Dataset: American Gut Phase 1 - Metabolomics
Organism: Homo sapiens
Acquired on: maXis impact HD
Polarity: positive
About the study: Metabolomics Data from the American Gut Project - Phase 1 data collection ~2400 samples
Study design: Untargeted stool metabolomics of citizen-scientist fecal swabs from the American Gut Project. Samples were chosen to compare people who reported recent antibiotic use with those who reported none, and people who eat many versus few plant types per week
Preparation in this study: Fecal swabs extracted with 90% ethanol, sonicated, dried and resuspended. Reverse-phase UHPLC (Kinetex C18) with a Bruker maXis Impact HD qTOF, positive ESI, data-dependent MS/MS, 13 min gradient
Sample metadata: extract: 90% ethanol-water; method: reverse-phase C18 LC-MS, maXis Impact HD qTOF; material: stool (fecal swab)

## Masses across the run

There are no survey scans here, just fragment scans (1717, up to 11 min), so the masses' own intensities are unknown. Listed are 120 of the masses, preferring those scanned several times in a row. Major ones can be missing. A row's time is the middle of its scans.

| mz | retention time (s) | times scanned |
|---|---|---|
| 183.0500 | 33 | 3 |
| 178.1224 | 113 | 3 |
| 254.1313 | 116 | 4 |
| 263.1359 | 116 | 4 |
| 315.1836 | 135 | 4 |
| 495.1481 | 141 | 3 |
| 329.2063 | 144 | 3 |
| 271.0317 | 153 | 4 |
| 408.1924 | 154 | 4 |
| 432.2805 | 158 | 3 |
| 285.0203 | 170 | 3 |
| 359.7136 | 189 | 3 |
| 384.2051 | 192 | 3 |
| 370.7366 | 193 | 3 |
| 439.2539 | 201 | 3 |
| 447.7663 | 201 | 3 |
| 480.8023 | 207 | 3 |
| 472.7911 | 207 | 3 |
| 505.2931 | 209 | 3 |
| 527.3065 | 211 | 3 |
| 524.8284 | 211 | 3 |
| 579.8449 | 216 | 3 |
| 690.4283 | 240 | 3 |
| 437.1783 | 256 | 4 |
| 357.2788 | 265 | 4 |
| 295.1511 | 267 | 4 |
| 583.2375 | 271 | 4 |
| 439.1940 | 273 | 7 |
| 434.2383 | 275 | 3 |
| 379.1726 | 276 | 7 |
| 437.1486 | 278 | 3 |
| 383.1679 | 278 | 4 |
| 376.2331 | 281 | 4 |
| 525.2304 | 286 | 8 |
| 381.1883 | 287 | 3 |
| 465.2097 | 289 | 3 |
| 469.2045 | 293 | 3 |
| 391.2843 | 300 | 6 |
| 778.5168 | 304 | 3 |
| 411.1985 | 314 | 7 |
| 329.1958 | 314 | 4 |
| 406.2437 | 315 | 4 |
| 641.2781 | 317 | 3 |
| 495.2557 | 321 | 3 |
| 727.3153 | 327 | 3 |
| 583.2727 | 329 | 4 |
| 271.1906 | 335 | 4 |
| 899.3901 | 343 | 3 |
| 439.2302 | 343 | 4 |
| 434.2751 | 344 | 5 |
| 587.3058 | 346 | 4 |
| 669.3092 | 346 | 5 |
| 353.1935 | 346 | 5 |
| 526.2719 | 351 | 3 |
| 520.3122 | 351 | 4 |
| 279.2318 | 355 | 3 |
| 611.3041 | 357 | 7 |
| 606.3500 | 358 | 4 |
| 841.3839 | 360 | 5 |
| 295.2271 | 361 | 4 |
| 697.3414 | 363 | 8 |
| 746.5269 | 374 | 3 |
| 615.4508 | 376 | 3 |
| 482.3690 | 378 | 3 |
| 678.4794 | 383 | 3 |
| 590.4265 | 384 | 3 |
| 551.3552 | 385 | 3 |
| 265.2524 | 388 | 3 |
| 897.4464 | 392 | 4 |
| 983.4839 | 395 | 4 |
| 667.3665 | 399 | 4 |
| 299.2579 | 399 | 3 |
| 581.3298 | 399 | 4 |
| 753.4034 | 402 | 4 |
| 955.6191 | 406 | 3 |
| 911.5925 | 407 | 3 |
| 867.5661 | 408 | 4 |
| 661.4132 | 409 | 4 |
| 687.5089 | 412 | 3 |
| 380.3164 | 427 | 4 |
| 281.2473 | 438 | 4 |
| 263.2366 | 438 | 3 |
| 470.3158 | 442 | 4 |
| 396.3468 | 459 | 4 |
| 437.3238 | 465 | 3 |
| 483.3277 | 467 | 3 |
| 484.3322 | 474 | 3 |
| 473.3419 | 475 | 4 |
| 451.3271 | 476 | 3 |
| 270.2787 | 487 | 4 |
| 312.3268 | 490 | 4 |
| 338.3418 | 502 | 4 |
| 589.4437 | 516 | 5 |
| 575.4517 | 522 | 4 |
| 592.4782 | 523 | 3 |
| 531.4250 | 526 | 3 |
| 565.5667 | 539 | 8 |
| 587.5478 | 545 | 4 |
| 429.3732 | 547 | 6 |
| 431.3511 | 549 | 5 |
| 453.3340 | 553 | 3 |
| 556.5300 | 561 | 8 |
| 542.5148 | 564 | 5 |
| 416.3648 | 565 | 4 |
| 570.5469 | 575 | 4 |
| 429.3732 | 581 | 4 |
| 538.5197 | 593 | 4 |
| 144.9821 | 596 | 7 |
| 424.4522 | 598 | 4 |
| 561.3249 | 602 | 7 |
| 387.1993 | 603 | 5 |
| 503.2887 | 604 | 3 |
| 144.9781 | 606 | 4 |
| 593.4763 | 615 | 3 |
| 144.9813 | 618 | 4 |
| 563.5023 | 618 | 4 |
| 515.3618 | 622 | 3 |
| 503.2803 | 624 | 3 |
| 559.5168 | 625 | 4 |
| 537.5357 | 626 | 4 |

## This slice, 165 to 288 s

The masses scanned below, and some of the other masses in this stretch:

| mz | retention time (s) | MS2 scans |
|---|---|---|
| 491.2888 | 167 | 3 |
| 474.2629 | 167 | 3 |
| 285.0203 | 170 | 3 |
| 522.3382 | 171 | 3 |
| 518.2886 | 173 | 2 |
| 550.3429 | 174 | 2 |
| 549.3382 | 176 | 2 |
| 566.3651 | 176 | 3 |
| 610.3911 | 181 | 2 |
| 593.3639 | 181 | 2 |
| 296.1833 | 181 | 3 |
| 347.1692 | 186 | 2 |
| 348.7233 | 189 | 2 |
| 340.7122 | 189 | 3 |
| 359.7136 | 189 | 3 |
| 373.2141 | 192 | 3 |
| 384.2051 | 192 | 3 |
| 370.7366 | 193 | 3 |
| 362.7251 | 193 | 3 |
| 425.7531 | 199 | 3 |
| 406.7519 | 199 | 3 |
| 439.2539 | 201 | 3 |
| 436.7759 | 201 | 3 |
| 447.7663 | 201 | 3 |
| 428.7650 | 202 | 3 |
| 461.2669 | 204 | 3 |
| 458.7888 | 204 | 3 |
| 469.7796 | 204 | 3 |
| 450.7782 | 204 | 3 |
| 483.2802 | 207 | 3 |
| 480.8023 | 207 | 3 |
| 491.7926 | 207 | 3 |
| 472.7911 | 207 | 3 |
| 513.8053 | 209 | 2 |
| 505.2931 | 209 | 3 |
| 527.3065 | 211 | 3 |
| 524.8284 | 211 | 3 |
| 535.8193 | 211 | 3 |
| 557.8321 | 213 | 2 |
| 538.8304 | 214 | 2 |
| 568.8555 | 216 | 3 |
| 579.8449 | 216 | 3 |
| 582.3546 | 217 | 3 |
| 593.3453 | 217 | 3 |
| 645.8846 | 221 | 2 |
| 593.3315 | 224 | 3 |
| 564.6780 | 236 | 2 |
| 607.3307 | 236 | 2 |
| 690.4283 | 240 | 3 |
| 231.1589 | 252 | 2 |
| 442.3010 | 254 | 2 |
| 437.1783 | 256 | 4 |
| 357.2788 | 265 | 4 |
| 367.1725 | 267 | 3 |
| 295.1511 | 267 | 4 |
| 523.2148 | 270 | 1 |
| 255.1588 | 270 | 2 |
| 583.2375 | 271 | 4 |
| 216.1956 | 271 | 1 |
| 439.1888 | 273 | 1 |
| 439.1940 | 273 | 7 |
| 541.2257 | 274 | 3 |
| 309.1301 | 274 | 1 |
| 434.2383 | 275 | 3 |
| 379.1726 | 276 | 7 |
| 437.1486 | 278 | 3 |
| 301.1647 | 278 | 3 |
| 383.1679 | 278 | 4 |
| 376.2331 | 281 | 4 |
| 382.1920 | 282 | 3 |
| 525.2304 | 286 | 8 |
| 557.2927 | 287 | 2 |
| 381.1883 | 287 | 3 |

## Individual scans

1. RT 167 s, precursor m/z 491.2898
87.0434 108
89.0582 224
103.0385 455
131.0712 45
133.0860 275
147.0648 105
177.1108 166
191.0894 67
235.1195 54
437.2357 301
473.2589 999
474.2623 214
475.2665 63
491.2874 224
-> Low-mass fragments fit 147.0648 C6H11O4+, 103.0385 C4H7O3+, 87.0434 C4H7O2+.

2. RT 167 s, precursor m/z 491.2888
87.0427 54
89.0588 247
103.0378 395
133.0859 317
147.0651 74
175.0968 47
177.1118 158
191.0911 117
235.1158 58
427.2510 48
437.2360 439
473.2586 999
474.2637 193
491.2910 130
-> Low-mass fragments fit 133.0859 C6H13O3+, 103.0378 C4H7O3+, 89.0588 C4H9O2+. Often a marker: 133.0859 (polyethylene glycol unit), 89.0588 (polyethylene glycol unit); isomers are possible.

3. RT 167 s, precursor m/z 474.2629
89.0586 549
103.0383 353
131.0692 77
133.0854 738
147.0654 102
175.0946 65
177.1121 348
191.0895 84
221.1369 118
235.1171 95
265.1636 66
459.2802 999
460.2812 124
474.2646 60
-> Low-mass fragments fit 133.0854 C6H13O3+, 103.0383 C4H7O3+. Often a marker: 133.0854 (polyethylene glycol unit); isomers are possible.

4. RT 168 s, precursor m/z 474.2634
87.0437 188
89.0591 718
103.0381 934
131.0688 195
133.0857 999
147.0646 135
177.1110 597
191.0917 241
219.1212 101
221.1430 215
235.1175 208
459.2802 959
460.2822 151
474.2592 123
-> Low-mass fragments fit 147.0646 C6H11O4+, 133.0857 C6H13O3+, 103.0381 C4H7O3+, 89.0591 C4H9O2+, 87.0437 C4H7O2+. Often a marker: 133.0857 (polyethylene glycol unit), 89.0591 (polyethylene glycol unit); isomers are possible.

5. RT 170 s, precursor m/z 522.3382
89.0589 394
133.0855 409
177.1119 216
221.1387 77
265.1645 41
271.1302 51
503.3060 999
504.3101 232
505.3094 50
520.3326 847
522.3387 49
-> Low-mass fragments fit 133.0855 C6H13O3+, 89.0589 C4H9O2+. Often a marker: 133.0855 (polyethylene glycol unit), 89.0589 (polyethylene glycol unit); isomers are possible.

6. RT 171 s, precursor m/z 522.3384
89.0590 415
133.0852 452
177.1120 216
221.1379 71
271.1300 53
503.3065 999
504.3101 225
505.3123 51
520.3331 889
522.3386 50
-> Low-mass fragments fit 133.0852 C6H13O3+, 89.0590 C4H9O2+. Often a marker: 133.0852 (polyethylene glycol unit), 89.0590 (polyethylene glycol unit); isomers are possible.

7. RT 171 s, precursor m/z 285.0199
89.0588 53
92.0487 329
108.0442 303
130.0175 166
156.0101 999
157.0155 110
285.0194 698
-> [M+H]+ of C10H9ClN4O2S, probably Sulfachloropyridazine, Nc1ccc(S(=O)(=O)Nc2ccc(Cl)nn2)cc1.
Candidates for C10H9ClN4O2S [M+H]+, with the chance of each: Sulfachloropyridazine, Nc1ccc(S(=O)(=O)Nc2ccc(Cl)nn2)cc1 (0.88); Sulfaclozine, Nc1ccc(S(=O)(=O)Nc2cncc(Cl)n2)cc1 (0.04); other (0.08)
Peaks: 285.0194 C10H10ClN4O2S+ precursor; 156.0101 C6H6NO2S+ (piece *S(=O)(=O)c1ccc(N)cc1); 108.0442 C6H6NO+; 92.0487 C6H6N+ (piece *c1ccc(N)cc1)

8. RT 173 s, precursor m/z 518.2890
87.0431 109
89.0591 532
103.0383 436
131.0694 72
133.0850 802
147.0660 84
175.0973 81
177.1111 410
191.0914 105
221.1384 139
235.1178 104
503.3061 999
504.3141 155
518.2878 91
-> Low-mass fragments fit 147.0660 C7H7N4+, 133.0850 C6H13O3+, 131.0694 C6H11O3+, 103.0383 C4H7O3+, 89.0591 C4H9O2+, 87.0431 C4H7O2+. Often a marker: 133.0850 (polyethylene glycol unit), 89.0591 (polyethylene glycol unit); isomers are possible.

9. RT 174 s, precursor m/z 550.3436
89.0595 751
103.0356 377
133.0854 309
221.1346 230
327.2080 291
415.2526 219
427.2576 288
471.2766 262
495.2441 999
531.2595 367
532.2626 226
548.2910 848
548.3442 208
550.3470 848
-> Low-mass fragments fit 133.0854 C6H13O3+, 89.0595 C4H9O2+. Often a marker: 133.0854 (polyethylene glycol unit), 89.0595 (polyethylene glycol unit); isomers are possible.

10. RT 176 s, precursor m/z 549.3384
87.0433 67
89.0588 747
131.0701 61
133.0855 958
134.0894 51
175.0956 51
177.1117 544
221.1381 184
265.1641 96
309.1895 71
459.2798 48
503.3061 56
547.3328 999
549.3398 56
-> Low-mass fragments fit 133.0855 C6H13O3+, 131.0701 C6H11O3+, 89.0588 C4H9O2+, 87.0433 C4H7O2+. Often a marker: 133.0855 (polyethylene glycol unit), 89.0588 (polyethylene glycol unit); isomers are possible.

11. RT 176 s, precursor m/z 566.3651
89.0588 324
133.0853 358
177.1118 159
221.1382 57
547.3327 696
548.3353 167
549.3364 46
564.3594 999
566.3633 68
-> Low-mass fragments fit 133.0853 C6H13O3+, 89.0588 C4H9O2+. Often a marker: 133.0853 (polyethylene glycol unit), 89.0588 (polyethylene glycol unit); isomers are possible.

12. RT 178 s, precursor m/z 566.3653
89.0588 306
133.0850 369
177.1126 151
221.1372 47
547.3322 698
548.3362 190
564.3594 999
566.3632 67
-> Low-mass fragments fit 133.0850 C6H13O3+, 89.0588 C4H9O2+. Often a marker: 133.0850 (polyethylene glycol unit), 89.0588 (polyethylene glycol unit); isomers are possible.

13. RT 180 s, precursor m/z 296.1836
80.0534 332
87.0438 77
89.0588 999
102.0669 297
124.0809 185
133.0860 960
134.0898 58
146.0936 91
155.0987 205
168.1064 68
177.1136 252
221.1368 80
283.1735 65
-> Low-mass fragments fit 133.0860 C6H13O3+, 89.0588 C4H9O2+, 87.0438 C4H7O2+. Often a marker: 133.0860 (polyethylene glycol unit), 89.0588 (polyethylene glycol unit); isomers are possible.

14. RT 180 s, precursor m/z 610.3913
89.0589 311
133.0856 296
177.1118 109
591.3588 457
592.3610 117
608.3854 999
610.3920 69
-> Low-mass fragments fit 133.0856 C6H13O3+, 89.0589 C4H9O2+. Often a marker: 133.0856 (polyethylene glycol unit), 89.0589 (polyethylene glycol unit); isomers are possible.

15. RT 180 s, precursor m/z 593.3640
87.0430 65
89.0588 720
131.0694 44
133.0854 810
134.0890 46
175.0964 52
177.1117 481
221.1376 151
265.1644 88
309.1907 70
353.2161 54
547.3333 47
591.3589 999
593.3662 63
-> Low-mass fragments fit 133.0854 C6H13O3+, 89.0588 C4H9O2+, 87.0430 C4H7O2+. Often a marker: 133.0854 (polyethylene glycol unit), 89.0588 (polyethylene glycol unit); isomers are possible.

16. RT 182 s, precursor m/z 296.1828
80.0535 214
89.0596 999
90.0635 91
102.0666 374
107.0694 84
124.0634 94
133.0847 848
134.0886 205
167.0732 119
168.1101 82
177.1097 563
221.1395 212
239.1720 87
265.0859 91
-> Low-mass fragments fit 107.0694 C4H11O3+, 89.0596 C4H9O2+. Often a marker: 89.0596 (polyethylene glycol unit); isomers are possible.

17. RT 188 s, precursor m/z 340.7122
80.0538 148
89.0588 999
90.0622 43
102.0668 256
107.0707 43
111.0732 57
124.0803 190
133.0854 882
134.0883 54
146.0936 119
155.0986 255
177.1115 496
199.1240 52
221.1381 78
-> Low-mass fragments fit 133.0854 C6H13O3+, 89.0588 C4H9O2+. Often a marker: 133.0854 (polyethylene glycol unit), 89.0588 (polyethylene glycol unit); isomers are possible.

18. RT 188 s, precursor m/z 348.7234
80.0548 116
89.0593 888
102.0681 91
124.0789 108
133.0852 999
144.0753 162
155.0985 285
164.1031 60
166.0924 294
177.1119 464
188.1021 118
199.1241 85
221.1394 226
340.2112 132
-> Low-mass fragments fit 133.0852 C6H13O3+, 89.0593 C4H9O2+. Often a marker: 133.0852 (polyethylene glycol unit), 89.0593 (polyethylene glycol unit); isomers are possible.

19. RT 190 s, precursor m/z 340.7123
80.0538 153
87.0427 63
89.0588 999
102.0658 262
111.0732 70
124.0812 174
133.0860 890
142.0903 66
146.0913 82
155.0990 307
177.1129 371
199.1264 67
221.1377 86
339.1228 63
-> Low-mass fragments fit 133.0860 C6H13O3+, 102.0658 C3H8N3O+, 89.0588 C4H9O2+. Often a marker: 133.0860 (polyethylene glycol unit), 89.0588 (polyethylene glycol unit); isomers are possible.

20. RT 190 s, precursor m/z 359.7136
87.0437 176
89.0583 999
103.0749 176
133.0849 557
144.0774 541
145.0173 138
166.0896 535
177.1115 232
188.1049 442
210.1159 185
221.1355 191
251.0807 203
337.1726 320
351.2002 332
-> Low-mass fragments fit 103.0749 C5H11O2+, 87.0437 C4H7O2+.

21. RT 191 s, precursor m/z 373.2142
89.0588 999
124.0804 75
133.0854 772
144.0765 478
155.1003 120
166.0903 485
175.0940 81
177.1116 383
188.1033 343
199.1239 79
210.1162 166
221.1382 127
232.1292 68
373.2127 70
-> Likely magnesium adduct ion: MgC11H33N4O8+.

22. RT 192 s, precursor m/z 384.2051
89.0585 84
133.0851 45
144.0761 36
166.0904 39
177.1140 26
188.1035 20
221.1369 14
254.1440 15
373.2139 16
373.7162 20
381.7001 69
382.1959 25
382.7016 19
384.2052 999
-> Low-mass fragments fit 144.0761 C5H10N3O2+, 133.0851 C6H13O3+. Often a marker: 133.0851 (polyethylene glycol unit); isomers are possible.

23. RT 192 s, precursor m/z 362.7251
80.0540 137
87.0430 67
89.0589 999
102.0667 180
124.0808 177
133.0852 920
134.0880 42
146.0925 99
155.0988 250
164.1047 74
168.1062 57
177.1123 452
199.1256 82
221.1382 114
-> Low-mass fragments fit 133.0852 C6H13O3+, 89.0589 C4H9O2+, 87.0430 C4H7O2+. Often a marker: 133.0852 (polyethylene glycol unit), 89.0589 (polyethylene glycol unit); isomers are possible.

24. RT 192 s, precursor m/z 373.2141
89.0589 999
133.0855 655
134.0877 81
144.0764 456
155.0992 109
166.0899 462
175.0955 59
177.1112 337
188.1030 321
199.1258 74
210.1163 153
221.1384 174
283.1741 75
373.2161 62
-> Likely magnesium adduct ion: MgC11H33N4O8+.

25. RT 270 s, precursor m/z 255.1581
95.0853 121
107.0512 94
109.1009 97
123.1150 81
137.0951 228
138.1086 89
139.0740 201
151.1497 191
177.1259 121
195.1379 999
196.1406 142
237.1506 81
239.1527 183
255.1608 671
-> Low-mass fragments fit 109.1009 C8H13+, 95.0853 C7H11+.

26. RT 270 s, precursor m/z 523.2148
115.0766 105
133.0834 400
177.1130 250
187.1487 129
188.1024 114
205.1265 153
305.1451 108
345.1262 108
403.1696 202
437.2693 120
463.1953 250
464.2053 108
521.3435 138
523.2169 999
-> Unknown.

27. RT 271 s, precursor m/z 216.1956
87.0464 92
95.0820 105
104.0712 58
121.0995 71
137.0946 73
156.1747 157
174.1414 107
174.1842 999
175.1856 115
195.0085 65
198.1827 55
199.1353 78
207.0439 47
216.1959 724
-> Likely formula C12H25NO2 ([M+H]+, ion C12H26NO2+). This scan alone may not settle the call.
Peaks: 216.1959 C12H26NO2+ precursor; 174.1842 C10H24NO+ (loss of C2H2O); 156.1747 C10H22N+ (loss of C2H4O2)

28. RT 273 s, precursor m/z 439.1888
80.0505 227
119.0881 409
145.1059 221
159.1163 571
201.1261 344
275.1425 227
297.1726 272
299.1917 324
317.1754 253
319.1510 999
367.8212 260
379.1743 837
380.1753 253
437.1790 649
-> Low-mass fragments fit 159.1163 C12H15+.

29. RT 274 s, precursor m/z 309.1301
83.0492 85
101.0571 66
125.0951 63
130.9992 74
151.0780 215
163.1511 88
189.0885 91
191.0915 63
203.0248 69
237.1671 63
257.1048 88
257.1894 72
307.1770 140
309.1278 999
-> Best ion formula, uncertain: C14H22NaO6+. This scan alone may not settle the call.

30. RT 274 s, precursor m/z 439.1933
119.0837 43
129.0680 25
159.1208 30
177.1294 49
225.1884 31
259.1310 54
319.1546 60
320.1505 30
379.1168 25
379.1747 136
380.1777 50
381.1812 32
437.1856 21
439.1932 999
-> Best ion formula, uncertain: C20H32NaO9+.

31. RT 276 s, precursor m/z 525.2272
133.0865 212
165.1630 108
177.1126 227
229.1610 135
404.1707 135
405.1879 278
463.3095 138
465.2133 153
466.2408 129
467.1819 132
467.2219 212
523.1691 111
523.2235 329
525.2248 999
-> Low-mass fragments fit 165.1630 C12H21+.

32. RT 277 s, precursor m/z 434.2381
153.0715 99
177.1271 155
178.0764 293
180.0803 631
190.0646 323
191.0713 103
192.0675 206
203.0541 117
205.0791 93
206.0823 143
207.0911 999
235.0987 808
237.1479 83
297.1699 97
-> Best ion formula, uncertain: C20H36NO9+. This scan alone may not settle the call.
Peaks: 237.1479 C14H21O3+; 235.0987 C16H13NO+•; 203.0541 C8H11O6+; 191.0713 C14H9N+•; 190.0646 C14H8N+; 180.0803 C13H10N+; 178.0764 C14H10+•; 177.1271 C12H17O+

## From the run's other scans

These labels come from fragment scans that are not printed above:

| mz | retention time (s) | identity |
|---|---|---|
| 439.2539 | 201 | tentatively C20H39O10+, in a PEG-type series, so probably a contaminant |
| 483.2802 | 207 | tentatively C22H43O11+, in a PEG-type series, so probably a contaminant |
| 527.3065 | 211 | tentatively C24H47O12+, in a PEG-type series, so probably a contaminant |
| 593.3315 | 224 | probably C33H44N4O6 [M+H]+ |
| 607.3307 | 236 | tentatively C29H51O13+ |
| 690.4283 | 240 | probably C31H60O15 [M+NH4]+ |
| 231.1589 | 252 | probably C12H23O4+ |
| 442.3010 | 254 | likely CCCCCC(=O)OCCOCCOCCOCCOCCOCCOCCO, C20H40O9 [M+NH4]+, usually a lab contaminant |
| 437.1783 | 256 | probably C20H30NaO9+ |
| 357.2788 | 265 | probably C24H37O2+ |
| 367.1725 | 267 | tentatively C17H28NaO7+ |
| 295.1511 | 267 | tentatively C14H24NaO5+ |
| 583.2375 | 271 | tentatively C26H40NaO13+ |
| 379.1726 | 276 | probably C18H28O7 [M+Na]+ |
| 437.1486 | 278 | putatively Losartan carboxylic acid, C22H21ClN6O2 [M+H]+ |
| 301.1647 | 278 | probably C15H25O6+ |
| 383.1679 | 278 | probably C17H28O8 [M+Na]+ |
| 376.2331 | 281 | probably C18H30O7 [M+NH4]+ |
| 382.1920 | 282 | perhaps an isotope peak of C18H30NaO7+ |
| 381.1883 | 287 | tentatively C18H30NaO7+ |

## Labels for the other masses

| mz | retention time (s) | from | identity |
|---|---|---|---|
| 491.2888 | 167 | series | probably an ethoxylated polymer, in a series 44.026 Da apart in neutral mass |
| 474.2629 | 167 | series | probably an ethoxylated polymer, in a series 44.026 Da apart in neutral mass |
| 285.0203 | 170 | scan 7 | likely Sulfachloropyridazine, C10H9ClN4O2S [M+H]+, often an added standard |
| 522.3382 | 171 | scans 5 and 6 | unknown |
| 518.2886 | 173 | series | probably an ethoxylated polymer, in a series 44.026 Da apart in neutral mass |
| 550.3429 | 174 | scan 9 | unknown |
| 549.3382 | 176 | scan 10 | unknown |
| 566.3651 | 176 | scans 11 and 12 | unknown |
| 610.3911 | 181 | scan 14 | unknown |
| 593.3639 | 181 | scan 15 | unknown |
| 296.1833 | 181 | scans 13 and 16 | unknown |
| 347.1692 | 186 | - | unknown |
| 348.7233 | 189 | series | probably an ethoxylated polymer, in a series 44.026 Da apart in neutral mass |
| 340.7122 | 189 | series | probably an ethoxylated polymer, in a series 44.026 Da apart in neutral mass |
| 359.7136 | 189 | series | probably an ethoxylated polymer, in a series 44.026 Da apart in neutral mass |
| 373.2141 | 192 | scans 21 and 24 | probably a magnesium adduct ion |
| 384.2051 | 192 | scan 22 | unknown |
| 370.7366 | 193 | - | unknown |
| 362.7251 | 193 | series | probably an ethoxylated polymer, in a series 44.026 Da apart in neutral mass |
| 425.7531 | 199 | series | probably an ethoxylated polymer, in a series 44.026 Da apart in neutral mass |
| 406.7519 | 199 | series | probably an ethoxylated polymer, in a series 44.026 Da apart in neutral mass |
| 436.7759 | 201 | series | probably an ethoxylated polymer, in a series 44.026 Da apart in neutral mass |
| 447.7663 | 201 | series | probably an ethoxylated polymer, in a series 44.026 Da apart in neutral mass |
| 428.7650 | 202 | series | probably an ethoxylated polymer, in a series 44.026 Da apart in neutral mass |
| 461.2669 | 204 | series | probably an ethoxylated polymer, in a series 44.026 Da apart in neutral mass |
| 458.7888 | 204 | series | probably an ethoxylated polymer, in a series 44.026 Da apart in neutral mass |
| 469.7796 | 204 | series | probably an ethoxylated polymer, in a series 44.026 Da apart in neutral mass |
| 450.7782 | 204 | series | probably an ethoxylated polymer, in a series 44.026 Da apart in neutral mass |
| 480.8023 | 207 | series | probably an ethoxylated polymer, in a series 44.026 Da apart in neutral mass |
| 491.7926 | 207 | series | probably an ethoxylated polymer, in a series 44.026 Da apart in neutral mass |
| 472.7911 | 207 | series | probably an ethoxylated polymer, in a series 44.026 Da apart in neutral mass |
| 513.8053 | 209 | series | probably an ethoxylated polymer, in a series 44.026 Da apart in neutral mass |
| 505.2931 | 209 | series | probably an ethoxylated polymer, in a series 44.026 Da apart in neutral mass |
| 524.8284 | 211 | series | probably an ethoxylated polymer, in a series 44.026 Da apart in neutral mass |
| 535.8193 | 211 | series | probably an ethoxylated polymer, in a series 44.026 Da apart in neutral mass |
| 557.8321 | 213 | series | probably an ethoxylated polymer, in a series 44.026 Da apart in neutral mass |
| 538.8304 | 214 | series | probably an ethoxylated polymer, in a series 44.026 Da apart in neutral mass |
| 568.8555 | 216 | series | probably an ethoxylated polymer, in a series 44.026 Da apart in neutral mass |
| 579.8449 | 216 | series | probably an ethoxylated polymer, in a series 44.026 Da apart in neutral mass |
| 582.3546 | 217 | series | probably an ethoxylated polymer, in a series 44.026 Da apart in neutral mass |
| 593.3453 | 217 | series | probably an ethoxylated polymer, in a series 44.026 Da apart in neutral mass |
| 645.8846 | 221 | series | probably an ethoxylated polymer, in a series 44.026 Da apart in neutral mass |
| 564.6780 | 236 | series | probably an ethoxylated polymer, in a series 44.026 Da apart in neutral mass |
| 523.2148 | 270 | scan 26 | unknown |
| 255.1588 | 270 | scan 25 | unknown |
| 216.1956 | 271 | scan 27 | probably C12H25NO2 [M+H]+ |
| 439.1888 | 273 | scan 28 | unknown |
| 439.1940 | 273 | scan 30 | tentatively C20H32NaO9+ |
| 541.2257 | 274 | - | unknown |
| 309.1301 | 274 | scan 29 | tentatively C14H22NaO6+ |
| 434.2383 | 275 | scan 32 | tentatively C20H36NO9+ |
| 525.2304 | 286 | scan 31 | unknown |
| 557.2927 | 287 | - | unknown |